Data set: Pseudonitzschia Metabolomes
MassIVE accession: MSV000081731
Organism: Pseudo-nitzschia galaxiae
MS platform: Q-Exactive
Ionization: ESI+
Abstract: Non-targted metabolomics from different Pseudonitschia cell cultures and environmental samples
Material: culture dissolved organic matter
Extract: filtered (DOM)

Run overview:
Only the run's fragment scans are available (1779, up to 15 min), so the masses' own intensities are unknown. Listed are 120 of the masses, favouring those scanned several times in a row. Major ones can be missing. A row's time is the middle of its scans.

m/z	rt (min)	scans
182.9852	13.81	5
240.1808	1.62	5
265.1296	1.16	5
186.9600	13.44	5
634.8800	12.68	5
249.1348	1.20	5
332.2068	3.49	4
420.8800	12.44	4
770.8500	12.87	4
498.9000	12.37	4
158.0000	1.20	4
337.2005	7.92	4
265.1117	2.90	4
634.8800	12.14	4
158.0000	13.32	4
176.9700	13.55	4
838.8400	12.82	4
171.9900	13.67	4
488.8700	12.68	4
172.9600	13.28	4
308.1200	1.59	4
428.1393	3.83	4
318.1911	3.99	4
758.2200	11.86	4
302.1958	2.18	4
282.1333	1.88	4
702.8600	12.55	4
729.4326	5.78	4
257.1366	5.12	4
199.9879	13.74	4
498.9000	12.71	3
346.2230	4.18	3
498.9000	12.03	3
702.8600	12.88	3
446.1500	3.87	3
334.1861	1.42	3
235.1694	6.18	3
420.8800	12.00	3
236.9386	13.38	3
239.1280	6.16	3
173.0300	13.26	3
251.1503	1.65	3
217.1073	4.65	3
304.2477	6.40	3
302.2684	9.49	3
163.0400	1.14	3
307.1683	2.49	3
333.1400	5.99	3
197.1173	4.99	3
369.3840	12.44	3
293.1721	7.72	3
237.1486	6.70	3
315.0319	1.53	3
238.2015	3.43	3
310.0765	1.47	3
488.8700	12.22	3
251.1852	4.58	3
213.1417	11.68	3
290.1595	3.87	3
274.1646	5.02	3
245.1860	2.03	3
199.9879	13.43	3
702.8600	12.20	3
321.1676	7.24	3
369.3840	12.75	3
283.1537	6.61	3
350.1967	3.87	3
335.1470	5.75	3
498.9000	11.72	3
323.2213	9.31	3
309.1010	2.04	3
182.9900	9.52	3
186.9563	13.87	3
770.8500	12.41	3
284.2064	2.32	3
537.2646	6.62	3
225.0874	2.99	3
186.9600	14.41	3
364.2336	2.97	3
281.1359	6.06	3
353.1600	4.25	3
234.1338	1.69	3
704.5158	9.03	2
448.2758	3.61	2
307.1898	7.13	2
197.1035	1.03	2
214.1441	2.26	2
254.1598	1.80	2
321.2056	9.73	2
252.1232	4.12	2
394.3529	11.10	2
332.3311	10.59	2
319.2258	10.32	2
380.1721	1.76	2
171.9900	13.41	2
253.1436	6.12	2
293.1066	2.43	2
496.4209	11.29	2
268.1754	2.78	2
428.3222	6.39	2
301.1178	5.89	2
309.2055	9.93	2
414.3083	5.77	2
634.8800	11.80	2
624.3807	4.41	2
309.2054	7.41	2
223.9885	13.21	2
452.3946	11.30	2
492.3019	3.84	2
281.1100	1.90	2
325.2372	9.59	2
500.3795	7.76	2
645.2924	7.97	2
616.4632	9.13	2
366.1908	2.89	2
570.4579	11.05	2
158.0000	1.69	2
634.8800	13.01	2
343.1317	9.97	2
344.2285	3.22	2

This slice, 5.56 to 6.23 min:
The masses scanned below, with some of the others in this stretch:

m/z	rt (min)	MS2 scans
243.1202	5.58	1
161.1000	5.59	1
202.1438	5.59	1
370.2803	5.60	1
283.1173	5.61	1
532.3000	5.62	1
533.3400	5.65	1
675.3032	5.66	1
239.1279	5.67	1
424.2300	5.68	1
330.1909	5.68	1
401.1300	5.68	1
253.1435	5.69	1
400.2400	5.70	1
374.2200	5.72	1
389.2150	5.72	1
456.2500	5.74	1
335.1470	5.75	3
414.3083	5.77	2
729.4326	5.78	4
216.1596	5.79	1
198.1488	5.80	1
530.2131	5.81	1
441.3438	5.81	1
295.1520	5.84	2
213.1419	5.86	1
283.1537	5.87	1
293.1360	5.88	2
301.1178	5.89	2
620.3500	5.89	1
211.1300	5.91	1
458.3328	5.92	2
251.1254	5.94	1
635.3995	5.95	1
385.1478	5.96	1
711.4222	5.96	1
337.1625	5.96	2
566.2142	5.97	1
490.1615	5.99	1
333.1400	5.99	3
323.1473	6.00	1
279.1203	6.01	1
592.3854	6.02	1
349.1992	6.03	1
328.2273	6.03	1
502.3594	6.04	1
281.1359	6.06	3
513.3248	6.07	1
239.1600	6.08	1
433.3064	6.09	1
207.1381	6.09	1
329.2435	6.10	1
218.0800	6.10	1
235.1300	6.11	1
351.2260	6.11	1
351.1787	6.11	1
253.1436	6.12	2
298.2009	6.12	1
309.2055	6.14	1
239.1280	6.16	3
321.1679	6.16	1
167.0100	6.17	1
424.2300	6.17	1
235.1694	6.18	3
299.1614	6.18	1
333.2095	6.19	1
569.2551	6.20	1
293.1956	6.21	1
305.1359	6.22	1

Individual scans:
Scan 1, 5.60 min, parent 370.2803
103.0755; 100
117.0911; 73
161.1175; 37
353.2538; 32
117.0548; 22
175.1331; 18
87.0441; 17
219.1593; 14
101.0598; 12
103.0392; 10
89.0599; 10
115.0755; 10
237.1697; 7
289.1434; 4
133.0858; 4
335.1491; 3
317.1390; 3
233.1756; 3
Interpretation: Ion C17H40NO7+, likely [M+NH4]+ of C17H36O7; structure open. Class: Organooxygen compounds.
Annotated peaks:
- 87.0441: C4H7O2+
- 89.0599: C4H9O2+
- 101.0598: C5H9O2+
- 103.0392: C4H7O3+
- 103.0755: C5H11O2+
- 115.0755: C6H11O2+
- 117.0548: C5H9O3+
- 117.0911: C6H13O2+
- 161.1175: C8H17O3+
- 175.1331: C9H19O3+
- 237.1697: C11H25O5+
- 353.2538: C17H37O7+ loss of NH3
Candidates for C17H36O7 [M+NH4]+, with the chance of each:
- 0.07 CC(O)COC(C)COC(C)COC(C)COC(C)COCCO (in silico)
- 0.03 OCCCOCCCOCCCOCCCOCCOCCCO (in silico)
- 0.90 something else

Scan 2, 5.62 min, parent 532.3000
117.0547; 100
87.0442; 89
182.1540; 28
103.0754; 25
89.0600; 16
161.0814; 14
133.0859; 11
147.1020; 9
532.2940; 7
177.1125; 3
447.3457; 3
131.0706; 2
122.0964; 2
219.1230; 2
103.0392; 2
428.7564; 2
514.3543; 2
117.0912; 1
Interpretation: Ion formula C22H46NO13+; adduct and structure open.
Annotated peaks:
- 87.0442: C4H7O2+
- 89.0600: C4H9O2+
- 103.0754: C5H11O2+
- 117.0547: C5H9O3+
- 133.0859: C6H13O3+
- 147.1020: C7H15O3+
- 161.0814: C7H13O4+
- 182.1540: C11H20NO+
- 532.2940: C22H46NO13+ (precursor)

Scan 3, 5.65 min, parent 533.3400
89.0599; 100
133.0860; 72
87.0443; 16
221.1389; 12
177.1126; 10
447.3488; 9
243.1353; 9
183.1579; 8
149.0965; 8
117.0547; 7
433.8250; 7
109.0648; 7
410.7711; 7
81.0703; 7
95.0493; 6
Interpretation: Low-mass fragments fit 149.0965 C10H13O+, 117.0547 C5H9O3+, 95.0493 C6H7O+, 89.0599 C4H9O2+, 87.0443 C4H7O2+, 81.0703 C6H9+. Often a marker: 89.0599 (polyethylene glycol unit); isomers are possible.

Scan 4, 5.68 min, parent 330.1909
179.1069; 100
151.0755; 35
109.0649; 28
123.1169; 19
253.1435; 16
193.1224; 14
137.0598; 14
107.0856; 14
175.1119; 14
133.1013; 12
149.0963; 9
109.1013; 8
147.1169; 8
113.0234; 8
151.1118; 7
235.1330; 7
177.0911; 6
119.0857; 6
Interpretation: Ion C16H28NO6+, likely [M+NH4]+ of C16H24O6; structure open.
Annotated peaks:
- 107.0856: C8H11+
- 109.0649: C7H9O+
- 109.1013: C8H13+
- 113.0234: C5H5O3+
- 119.0857: C9H11+
- 123.1169: C9H15+
- 133.1013: C10H13+
- 137.0598: C8H9O2+
- 147.1169: C11H15+
- 149.0963: C10H13O+
- 151.0755: C9H11O2+
- 151.1118: C10H15O+
- 175.1119: C12H15O+
- 177.0911: C11H13O2+
- 179.1069: C11H15O2+
- 193.1224: C12H17O2+
- 235.1330: C14H19O3+
- 253.1435: C14H21O4+ loss of C2H7NO2

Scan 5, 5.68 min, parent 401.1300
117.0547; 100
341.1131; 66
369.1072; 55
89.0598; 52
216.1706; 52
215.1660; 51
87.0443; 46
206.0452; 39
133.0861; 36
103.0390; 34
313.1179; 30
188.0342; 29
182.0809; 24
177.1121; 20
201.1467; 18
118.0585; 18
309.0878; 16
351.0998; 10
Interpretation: Low-mass fragments fit 133.0861 C6H13O3+, 117.0547 C5H9O3+, 103.0390 C4H7O3+, 89.0598 C4H9O2+, 87.0443 C4H7O2+. Often a marker: 133.0861 (polyethylene glycol unit), 89.0598 (polyethylene glycol unit); isomers are possible.

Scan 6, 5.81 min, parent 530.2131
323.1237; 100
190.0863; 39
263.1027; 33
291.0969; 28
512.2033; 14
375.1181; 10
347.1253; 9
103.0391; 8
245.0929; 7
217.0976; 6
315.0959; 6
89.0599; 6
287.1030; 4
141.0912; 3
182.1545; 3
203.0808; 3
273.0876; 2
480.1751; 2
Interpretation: Ion formula probably C26H32N3O9+.
Annotated peaks:
- 89.0599: C4H9O2+
- 103.0391: C4H7O3+
- 190.0863: C11H12NO2+
- 217.0976: C12H13N2O2+
- 245.0929: C13H13N2O3+
- 263.1027: C13H15N2O4+
- 291.0969: C14H15N2O5+
- 323.1237: C15H19N2O6+
- 347.1253: C17H19N2O6+
- 375.1181: C18H19N2O7+
- 512.2033: C26H30N3O8+ loss of H2O

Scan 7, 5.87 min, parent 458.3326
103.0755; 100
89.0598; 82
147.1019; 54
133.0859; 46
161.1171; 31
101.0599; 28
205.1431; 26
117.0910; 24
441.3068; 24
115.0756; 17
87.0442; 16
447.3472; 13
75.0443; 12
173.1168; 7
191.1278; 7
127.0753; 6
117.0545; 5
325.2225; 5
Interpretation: Ion C21H48NO9+, likely [M+NH4]+ of C21H44O9; structure open. Class: Organooxygen compounds.
Annotated peaks:
- 75.0443: C3H7O2+
- 87.0442: C4H7O2+
- 89.0598: C4H9O2+
- 101.0599: C5H9O2+
- 103.0755: C5H11O2+
- 115.0756: C6H11O2+
- 117.0545: C5H9O3+
- 117.0910: C6H13O2+
- 127.0753: C7H11O2+
- 133.0859: C6H13O3+
- 147.1019: C7H15O3+
- 161.1171: C8H17O3+
- 173.1168: C9H17O3+
- 191.1278: C9H19O4+
- 205.1431: C10H21O4+
- 325.2225: C15H33O7+
- 441.3068: C21H45O9+ loss of NH3

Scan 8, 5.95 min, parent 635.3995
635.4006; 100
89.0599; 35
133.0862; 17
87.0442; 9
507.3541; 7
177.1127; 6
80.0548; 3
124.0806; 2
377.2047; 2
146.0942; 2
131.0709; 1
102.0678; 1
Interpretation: Ion C31H56N4NaO8+, likely [M+Na]+ of C31H56N4O8; structure open. This ion alone may not settle the call.
Annotated peaks:
- 87.0442: C4H7O2+
- 146.0942: C8H13NNa+
- 635.4006: C31H56N4NaO8+ (precursor)

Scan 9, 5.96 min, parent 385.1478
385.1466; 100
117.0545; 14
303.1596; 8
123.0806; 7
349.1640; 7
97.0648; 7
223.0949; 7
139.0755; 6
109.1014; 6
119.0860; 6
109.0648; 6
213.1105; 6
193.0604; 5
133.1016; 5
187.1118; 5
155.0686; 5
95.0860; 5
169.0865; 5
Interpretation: Mass differences fit C6H10O5 to 223.0949. Low-mass fragments fit 133.1016 C10H13+, 123.0806 C8H11O+, 119.0860 C9H11+, 117.0545 C5H9O3+, 109.1014 C8H13+, 95.0860 C7H11+.

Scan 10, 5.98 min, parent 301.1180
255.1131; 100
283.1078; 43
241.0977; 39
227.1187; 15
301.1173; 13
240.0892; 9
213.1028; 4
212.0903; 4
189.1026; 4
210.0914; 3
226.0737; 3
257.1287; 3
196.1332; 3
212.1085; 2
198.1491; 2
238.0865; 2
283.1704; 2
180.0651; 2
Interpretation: Ion formula C16H17N2O4+; adduct and structure open.
Annotated peaks:
- 213.1028: C13H13N2O+ loss of C3H4O3
- 227.1187: C14H15N2O+ loss of C2H2O3
- 241.0977: C14H13N2O2+ loss of C2H4O2
- 255.1131: C15H15N2O2+ loss of CH2O2
- 283.1078: C16H15N2O3+ loss of H2O
- 301.1173: C16H17N2O4+ (precursor)

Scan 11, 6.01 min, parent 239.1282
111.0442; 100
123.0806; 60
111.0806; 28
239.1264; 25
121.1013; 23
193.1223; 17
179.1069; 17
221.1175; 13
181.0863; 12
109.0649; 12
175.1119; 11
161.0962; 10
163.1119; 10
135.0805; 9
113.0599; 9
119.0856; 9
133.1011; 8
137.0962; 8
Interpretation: Ion formula C13H19O4+; adduct and structure open.
Annotated peaks:
- 109.0649: C7H9O+
- 111.0442: C6H7O2+
- 111.0806: C7H11O+
- 113.0599: C6H9O2+
- 119.0856: C9H11+
- 121.1013: C9H13+
- 123.0806: C8H11O+
- 133.1011: C10H13+
- 135.0805: C9H11O+
- 137.0962: C9H13O+
- 161.0962: C11H13O+ loss of C2H6O3
- 163.1119: C11H15O+ loss of C2H4O3
- 175.1119: C12H15O+ loss of CH2O2 + H2O
- 179.1069: C11H15O2+ loss of C2H4O2
- 181.0863: C10H13O3+ loss of C3H6O
- 193.1223: C12H17O2+ loss of CH2O2
- 221.1175: C13H17O3+ loss of H2O
- 239.1264: C13H19O4+ (precursor)

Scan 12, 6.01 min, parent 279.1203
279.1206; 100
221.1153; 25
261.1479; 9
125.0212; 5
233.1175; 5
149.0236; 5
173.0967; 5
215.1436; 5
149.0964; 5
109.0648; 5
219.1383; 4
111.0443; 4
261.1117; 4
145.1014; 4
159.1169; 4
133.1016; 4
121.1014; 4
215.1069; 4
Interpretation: Ion formula probably C13H20NaO5+.
Annotated peaks:
- 109.0648: C7H9O+
- 111.0443: C6H7O2+
- 121.1014: C9H13+
- 125.0212: C4H6NaO3+
- 133.1016: C10H13+
- 145.1014: C11H13+
- 149.0236: C8H5O3+
- 149.0964: C10H13O+
- 159.1169: C12H15+
- 173.0967: C12H13O+
- 221.1153: C11H18NaO3+ loss of C2H2O2
- 279.1206: C13H20NaO5+ (precursor)

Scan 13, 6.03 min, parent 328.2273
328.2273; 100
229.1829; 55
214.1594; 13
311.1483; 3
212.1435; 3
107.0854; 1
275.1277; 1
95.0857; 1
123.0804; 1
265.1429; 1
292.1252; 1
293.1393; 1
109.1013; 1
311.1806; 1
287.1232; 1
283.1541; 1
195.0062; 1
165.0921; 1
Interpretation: Ion formula probably C21H30NO2+.
Annotated peaks:
- 212.1435: C15H18N+
- 214.1594: C15H20N+
- 229.1829: C16H23N+•
- 328.2273: C21H30NO2+ (precursor)

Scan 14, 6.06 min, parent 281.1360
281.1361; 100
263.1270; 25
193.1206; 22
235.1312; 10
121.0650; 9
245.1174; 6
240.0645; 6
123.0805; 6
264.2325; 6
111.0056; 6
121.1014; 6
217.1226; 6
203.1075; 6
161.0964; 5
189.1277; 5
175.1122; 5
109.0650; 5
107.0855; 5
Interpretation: Ion C13H22NaO5+, likely [M+Na]+ of C13H22O5; structure open.
Annotated peaks:
- 107.0855: C8H11+
- 109.0650: C7H9O+
- 111.0056: C3H4NaO3+
- 121.0650: C8H9O+
- 121.1014: C9H13+
- 123.0805: C8H11O+
- 161.0964: C11H13O+
- 175.1122: C12H15O+
- 189.1277: C13H17O+
- 193.1206: C10H18NaO2+ loss of C3H4O3
- 203.1075: C13H15O2+
- 235.1312: C12H20NaO3+ loss of CH2O2
- 263.1270: C13H20NaO4+ loss of H2O
- 281.1361: C13H22NaO5+ (precursor)

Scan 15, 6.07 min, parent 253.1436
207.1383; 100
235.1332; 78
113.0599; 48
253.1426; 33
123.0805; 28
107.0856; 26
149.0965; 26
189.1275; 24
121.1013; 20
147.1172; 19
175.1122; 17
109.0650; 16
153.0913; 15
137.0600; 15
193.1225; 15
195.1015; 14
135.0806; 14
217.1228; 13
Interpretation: Ion formula C14H21O4+; adduct and structure open.
Annotated peaks:
- 107.0856: C8H11+
- 109.0650: C7H9O+
- 113.0599: C6H9O2+
- 121.1013: C9H13+
- 123.0805: C8H11O+
- 135.0806: C9H11O+
- 137.0600: C8H9O2+
- 147.1172: C11H15+
- 149.0965: C10H13O+
- 153.0913: C9H13O2+
- 175.1122: C12H15O+ loss of C2H6O3
- 189.1275: C13H17O+ loss of CH2O2 + H2O
- 193.1225: C12H17O2+ loss of C2H4O2
- 195.1015: C11H15O3+ loss of C3H6O
- 207.1383: C13H19O2+ loss of CH2O2
- 217.1228: C14H17O2+ loss of 2 H2O
- 235.1332: C14H19O3+ loss of H2O
- 253.1426: C14H21O4+ (precursor)

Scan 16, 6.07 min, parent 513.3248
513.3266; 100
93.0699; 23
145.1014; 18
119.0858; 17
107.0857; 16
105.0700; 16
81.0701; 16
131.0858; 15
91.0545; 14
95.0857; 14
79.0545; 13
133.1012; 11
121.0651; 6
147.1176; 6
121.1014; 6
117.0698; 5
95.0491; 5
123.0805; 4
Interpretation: Low-mass fragments fit 147.1176 C11H15+, 145.1014 C11H13+, 133.1012 C10H13+, 131.0858 C10H11+, 121.1014 C9H13+, 121.0651 C8H9O+, 119.0858 C9H11+, 117.0698 C9H9+, 107.0857 C8H11+, 105.0700 C8H9+, 95.0857 C7H11+, 93.0699 C7H9+, 91.0545 C7H7+, 81.0701 C6H9+, 79.0545 C6H7+. Often a marker: 91.0545 (benzyl or tropylium); isomers are possible.

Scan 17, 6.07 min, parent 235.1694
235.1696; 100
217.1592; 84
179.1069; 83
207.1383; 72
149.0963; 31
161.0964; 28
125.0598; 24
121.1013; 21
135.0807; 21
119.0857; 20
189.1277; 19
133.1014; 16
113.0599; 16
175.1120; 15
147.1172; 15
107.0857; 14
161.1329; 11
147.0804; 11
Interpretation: Ion C15H23O2+, likely [M+H]+ of C15H22O2; structure open.
Annotated peaks:
- 107.0857: C8H11+
- 113.0599: C6H9O2+
- 119.0857: C9H11+
- 121.1013: C9H13+
- 125.0598: C7H9O2+
- 133.1014: C10H13+
- 135.0807: C9H11O+
- 147.0804: C10H11O+ loss of C5H12O
- 147.1172: C11H15+ loss of C4H8O2
- 149.0963: C10H13O+ loss of C5H10O
- 161.0964: C11H13O+ loss of C4H10O
- 161.1329: C12H17+ loss of C3H6O2
- 175.1120: C12H15O+ loss of C3H8O
- 179.1069: C11H15O2+ loss of C4H8
- 189.1277: C13H17O+ loss of C2H6O
- 207.1383: C13H19O2+ loss of C2H4
- 217.1592: C15H21O+ loss of H2O
- 235.1696: C15H23O2+ (precursor)

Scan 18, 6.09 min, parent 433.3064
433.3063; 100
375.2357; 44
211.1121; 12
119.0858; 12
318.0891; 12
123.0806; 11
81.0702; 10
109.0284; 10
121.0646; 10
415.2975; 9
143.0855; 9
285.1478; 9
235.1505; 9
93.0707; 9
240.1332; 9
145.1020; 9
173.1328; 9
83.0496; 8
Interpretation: Ion formula probably C25H41N2O4+.
Annotated peaks:
- 81.0702: C6H9+
- 83.0496: C5H7O+
- 93.0707: C7H9+
- 109.0284: C6H5O2+
- 119.0858: C9H11+
- 121.0646: C8H9O+
- 123.0806: C8H11O+
- 143.0855: C11H11+
- 145.1020: C11H13+
- 173.1328: C13H17+
- 211.1121: C15H15O+
- 415.2975: C25H39N2O3+ loss of H2O
- 433.3063: C25H41N2O4+ (precursor)

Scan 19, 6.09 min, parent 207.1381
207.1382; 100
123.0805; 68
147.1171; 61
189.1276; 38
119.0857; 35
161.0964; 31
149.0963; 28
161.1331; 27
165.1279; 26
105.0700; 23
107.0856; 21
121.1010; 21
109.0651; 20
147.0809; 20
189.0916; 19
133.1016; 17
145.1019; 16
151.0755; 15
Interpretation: Ion formula C13H19O2+; adduct and structure open.
Annotated peaks:
- 105.0700: C8H9+
- 107.0856: C8H11+
- 109.0651: C7H9O+ loss of C6H10O
- 119.0857: C9H11+ loss of C4H8O2
- 121.1010: C9H13+ loss of C4H6O2
- 123.0805: C8H11O+ loss of C5H8O
- 133.1016: C10H13+ loss of C3H6O2
- 145.1019: C11H13+ loss of C2H6O2
- 147.0809: C10H11O+ loss of C3H8O
- 147.1171: C11H15+ loss of C2H4O2
- 149.0963: C10H13O+ loss of C3H6O
- 151.0755: C9H11O2+ loss of C4H8
- 161.0964: C11H13O+ loss of C2H6O
- 161.1331: C12H17+ loss of CH2O2
- 165.1279: C11H17O+ loss of C2H2O
- 189.1276: C13H17O+ loss of H2O
- 207.1382: C13H19O2+ (precursor)

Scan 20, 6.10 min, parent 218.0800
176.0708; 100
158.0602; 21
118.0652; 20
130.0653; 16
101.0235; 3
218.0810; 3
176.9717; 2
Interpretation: Tentatively 3-Acetoxyacylindole, CC(=O)OCC(=O)c1c[nH]c2ccccc12 or a related isomer (C12H11NO3, [M+H]+).
Annotated peaks:
- 118.0652: C8H8N+
- 130.0653: C9H8N+ loss of C3H4O3
- 158.0602: C10H8NO+ loss of C2H4O2
- 176.0708: C10H10NO2+ loss of C2H2O
- 218.0810: C12H12NO3+ (precursor)
Candidates for C12H11NO3 [M+H]+, with the chance of each:
- 0.41 3-Acetoxyacylindole, CC(=O)OCC(=O)c1c[nH]c2ccccc12
- 0.59 something else

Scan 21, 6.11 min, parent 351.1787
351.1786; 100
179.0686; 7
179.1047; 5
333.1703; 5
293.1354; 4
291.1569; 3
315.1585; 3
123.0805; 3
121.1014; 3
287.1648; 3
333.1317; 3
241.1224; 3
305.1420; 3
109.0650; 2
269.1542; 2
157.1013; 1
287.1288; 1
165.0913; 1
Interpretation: Ion C19H27O6+, likely [M+H]+ of C19H26O6; structure open. A better scan would help confirm this.
Annotated peaks:
- 109.0650: C7H9O+
- 121.1014: C9H13+
- 123.0805: C8H11O+
- 157.1013: C12H13+
- 165.0913: C10H13O2+
- 241.1224: C16H17O2+
- 269.1542: C18H21O2+
- 287.1288: C17H19O4+
- 287.1648: C18H23O3+ loss of CH2O2 + H2O
- 315.1585: C19H23O4+ loss of 2 H2O
- 333.1703: C19H25O5+ loss of H2O
- 351.1786: C19H27O6+ (precursor)

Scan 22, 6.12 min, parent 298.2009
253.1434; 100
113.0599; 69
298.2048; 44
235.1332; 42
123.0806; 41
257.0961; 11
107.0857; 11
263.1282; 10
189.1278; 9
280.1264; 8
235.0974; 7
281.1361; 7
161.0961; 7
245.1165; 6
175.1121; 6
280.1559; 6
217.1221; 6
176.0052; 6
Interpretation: Ion formula probably C16H28NO4+.
Annotated peaks:
- 107.0857: C8H11+
- 113.0599: C6H9O2+
- 123.0806: C8H11O+
- 161.0961: C11H13O+
- 189.1278: C13H17O+
- 217.1221: C14H17O2+
- 235.1332: C14H19O3+
- 253.1434: C14H21O4+ loss of C2H7N
- 298.2048: C16H28NO4+ (precursor)

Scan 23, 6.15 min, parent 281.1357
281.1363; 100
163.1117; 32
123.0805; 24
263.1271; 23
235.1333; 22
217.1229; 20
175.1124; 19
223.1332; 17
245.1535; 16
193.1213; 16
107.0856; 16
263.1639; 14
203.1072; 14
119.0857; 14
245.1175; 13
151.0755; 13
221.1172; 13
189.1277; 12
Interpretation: Ion C13H22NaO5+, likely [M+Na]+ of C13H22O5; structure open. A better scan would help confirm this.
Annotated peaks:
- 107.0856: C8H11+
- 119.0857: C9H11+
- 123.0805: C8H11O+
- 151.0755: C9H11O2+
- 163.1117: C11H15O+
- 175.1124: C12H15O+
- 189.1277: C13H17O+
- 203.1072: C13H15O2+
- 221.1172: C13H17O3+
- 223.1332: C13H19O3+
- 263.1271: C13H20NaO4+ loss of H2O
- 281.1363: C13H22NaO5+ (precursor)

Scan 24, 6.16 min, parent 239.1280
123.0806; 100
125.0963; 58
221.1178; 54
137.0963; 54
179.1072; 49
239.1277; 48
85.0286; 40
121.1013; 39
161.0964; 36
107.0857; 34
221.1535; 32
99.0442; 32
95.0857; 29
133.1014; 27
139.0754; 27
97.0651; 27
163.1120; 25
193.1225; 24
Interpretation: Ion C13H19O4+, likely [M+H]+ of C13H18O4; structure open.
Annotated peaks:
- 85.0286: C4H5O2+
- 95.0857: C7H11+
- 97.0651: C6H9O+
- 99.0442: C5H7O2+
- 107.0857: C8H11+
- 121.1013: C9H13+
- 123.0806: C8H11O+
- 125.0963: C8H13O+
- 133.1014: C10H13+
- 137.0963: C9H13O+
- 139.0754: C8H11O2+
- 161.0964: C11H13O+ loss of C2H6O3
- 163.1120: C11H15O+ loss of C2H4O3
- 179.1072: C11H15O2+ loss of C2H4O2
- 193.1225: C12H17O2+ loss of CH2O2
- 221.1178: C13H17O3+ loss of H2O
- 239.1277: C13H19O4+ (precursor)

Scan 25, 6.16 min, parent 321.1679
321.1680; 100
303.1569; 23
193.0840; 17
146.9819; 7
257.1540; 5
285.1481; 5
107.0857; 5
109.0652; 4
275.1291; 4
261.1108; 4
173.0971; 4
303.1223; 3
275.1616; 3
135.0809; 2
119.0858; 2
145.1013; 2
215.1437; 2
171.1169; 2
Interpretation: Ion formula probably C16H26NaO5+.
Annotated peaks:
- 107.0857: C8H11+
- 109.0652: C7H9O+
- 119.0858: C9H11+
- 135.0809: C9H11O+
- 145.1013: C11H13+
- 171.1169: C13H15+
- 173.0971: C12H13O+
- 193.0840: C9H14NaO3+
- 215.1437: C15H19O+
- 261.1108: C13H18NaO4+ loss of C3H8O
- 275.1616: C15H24NaO3+ loss of CH2O2
- 303.1569: C16H24NaO4+ loss of H2O
- 321.1680: C16H26NaO5+ (precursor)

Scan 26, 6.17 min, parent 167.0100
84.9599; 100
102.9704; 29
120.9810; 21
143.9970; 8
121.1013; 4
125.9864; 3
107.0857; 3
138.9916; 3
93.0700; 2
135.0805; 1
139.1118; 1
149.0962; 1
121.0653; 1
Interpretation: Reads as calcium adduct ion (CaC3H8N2O2Na+).

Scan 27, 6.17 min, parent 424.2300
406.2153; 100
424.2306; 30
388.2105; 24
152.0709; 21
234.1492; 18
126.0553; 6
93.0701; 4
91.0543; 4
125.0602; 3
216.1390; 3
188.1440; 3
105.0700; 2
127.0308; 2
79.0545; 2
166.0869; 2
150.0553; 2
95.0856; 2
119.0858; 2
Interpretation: Mass differences fit 2 H2O to 388.2105. Low-mass fragments fit 152.0709 C8H10NO2+, 126.0553 C6H8NO2+.

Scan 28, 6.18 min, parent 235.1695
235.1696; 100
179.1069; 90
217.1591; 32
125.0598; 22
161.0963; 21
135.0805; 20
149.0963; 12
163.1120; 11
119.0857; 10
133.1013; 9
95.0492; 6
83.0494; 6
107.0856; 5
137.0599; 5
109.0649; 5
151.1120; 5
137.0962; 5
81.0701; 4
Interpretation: Ion formula C15H23O2+; adduct and structure open.
Annotated peaks:
- 81.0701: C6H9+
- 83.0494: C5H7O+
- 95.0492: C6H7O+
- 107.0856: C8H11+
- 109.0649: C7H9O+
- 119.0857: C9H11+
- 125.0598: C7H9O2+
- 133.1013: C10H13+
- 135.0805: C9H11O+
- 137.0599: C8H9O2+ loss of C7H14
- 137.0962: C9H13O+ loss of C6H10O
- 149.0963: C10H13O+ loss of C5H10O
- 151.1120: C10H15O+ loss of C5H8O
- 161.0963: C11H13O+ loss of C4H10O
- 163.1120: C11H15O+ loss of C4H8O
- 179.1069: C11H15O2+ loss of C4H8
- 217.1591: C15H21O+ loss of H2O
- 235.1696: C15H23O2+ (precursor)

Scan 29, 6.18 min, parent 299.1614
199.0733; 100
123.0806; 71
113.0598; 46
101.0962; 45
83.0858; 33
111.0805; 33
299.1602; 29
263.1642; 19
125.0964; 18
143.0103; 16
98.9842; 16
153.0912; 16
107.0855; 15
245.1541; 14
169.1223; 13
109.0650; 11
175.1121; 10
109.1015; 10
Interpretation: Candidate ion formulas, none certain: C12H28O6P+, score 0.21. Low-mass fragments fit 125.0964 C8H13O+, 123.0806 C8H11O+, 113.0598 C6H9O2+, 111.0805 C7H11O+, 109.1015 C8H13+, 109.0650 C7H9O+, 107.0855 C8H11+, 101.0962 C6H13O+, 83.0858 C6H11+.

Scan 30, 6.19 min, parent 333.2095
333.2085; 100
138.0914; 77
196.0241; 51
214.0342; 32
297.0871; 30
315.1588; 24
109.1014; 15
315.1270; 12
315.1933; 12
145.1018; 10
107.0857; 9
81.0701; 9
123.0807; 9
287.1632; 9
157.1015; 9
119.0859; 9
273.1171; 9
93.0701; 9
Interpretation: Low-mass fragments fit 157.1015 C12H13+, 145.1018 C11H13+, 123.0807 C8H11O+, 119.0859 C9H11+, 109.1014 C8H13+, 107.0857 C8H11+, 93.0701 C7H9+, 81.0701 C6H9+.

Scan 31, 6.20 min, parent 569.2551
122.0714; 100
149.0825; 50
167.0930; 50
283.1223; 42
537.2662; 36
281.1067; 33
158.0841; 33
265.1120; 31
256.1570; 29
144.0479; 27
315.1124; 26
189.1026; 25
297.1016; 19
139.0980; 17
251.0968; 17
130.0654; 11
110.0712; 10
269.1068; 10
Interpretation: Low-mass fragments fit 139.0980 C6H11N4+, 130.0654 C9H8N+, 122.0714 C6H8N3+, 110.0712 C5H8N3+.

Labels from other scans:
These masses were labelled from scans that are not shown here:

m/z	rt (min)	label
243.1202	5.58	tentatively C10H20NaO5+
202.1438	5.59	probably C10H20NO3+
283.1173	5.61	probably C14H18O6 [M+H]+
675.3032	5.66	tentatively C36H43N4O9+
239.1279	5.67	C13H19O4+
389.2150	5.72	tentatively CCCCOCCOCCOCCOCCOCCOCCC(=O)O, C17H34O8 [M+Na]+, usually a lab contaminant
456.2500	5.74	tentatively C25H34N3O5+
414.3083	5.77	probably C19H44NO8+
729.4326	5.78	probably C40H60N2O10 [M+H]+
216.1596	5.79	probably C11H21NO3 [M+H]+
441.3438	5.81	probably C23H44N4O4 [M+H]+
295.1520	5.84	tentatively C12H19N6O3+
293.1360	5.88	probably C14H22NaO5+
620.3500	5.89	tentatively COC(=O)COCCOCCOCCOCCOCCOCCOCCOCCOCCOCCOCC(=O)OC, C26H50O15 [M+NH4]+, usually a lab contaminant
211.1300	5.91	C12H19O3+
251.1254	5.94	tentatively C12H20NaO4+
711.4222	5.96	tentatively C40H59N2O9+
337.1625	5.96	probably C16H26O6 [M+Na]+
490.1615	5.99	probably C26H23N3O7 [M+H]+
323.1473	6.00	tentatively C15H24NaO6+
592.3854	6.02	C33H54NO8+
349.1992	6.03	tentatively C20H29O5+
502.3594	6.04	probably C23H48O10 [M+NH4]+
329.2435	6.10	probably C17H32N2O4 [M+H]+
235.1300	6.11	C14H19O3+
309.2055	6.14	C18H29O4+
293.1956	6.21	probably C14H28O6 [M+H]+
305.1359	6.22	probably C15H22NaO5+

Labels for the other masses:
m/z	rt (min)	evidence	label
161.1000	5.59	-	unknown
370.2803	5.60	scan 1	probably C17H36O7 [M+NH4]+
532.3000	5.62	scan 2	C22H46NO13+
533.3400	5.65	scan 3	unknown
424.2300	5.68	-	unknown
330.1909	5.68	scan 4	probably C16H24O6 [M+NH4]+
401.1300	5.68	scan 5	unknown
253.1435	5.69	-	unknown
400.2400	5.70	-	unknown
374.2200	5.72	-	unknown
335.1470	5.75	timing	probably [M+Na]+ of the molecule that gives 330.1909 (C16H24O6)
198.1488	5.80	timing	probably [M+H-H2O]+ of the molecule that gives 216.1596 (C11H21NO3)
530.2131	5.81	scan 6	tentatively C26H32N3O9+
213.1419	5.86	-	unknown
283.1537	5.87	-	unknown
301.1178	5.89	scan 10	C16H17N2O4+
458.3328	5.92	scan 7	probably C21H44O9 [M+NH4]+
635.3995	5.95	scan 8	probably C31H56N4O8 [M+Na]+
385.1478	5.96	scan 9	unknown
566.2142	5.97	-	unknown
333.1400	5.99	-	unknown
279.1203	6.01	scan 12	tentatively C13H20NaO5+
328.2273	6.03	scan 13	tentatively C21H30NO2+
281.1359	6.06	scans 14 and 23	probably C13H22O5 [M+Na]+
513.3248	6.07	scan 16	unknown
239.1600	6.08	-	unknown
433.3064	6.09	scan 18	tentatively C25H41N2O4+
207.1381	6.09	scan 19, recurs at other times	C13H19O2+ (perhaps background, or a peak's tail)
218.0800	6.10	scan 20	tentatively 3-Acetoxyacylindole or an isomer, C12H11NO3 [M+H]+
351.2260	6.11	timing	probably [M+Na]+ of the molecule that gives 329.2435 (C17H32N2O4)
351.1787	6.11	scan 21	probably C19H26O6 [M+H]+
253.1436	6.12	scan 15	C14H21O4+
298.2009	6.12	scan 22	tentatively C16H28NO4+
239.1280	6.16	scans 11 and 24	probably C13H18O4 [M+H]+
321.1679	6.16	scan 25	tentatively C16H26NaO5+
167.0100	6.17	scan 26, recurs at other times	probably a calcium adduct ion (perhaps background, or a peak's tail)
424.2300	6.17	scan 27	unknown
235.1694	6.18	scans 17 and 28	probably C15H22O2 [M+H]+
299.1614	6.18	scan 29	unknown
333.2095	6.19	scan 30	unknown
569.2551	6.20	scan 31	unknown

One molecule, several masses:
- At 5.68 min, 2 masses probably come from one molecule, C16H24O6: 330.1909 [M+NH4]+ and 335.1470 [M+Na]+.
- At 5.79 min, 2 masses probably come from one molecule, C11H21NO3: 216.1596 [M+H]+ and 198.1488 [M+H-H2O]+.
- At 6.10 min, 2 masses probably come from one molecule, C17H32N2O4: 329.2435 [M+H]+ and 351.2260 [M+Na]+.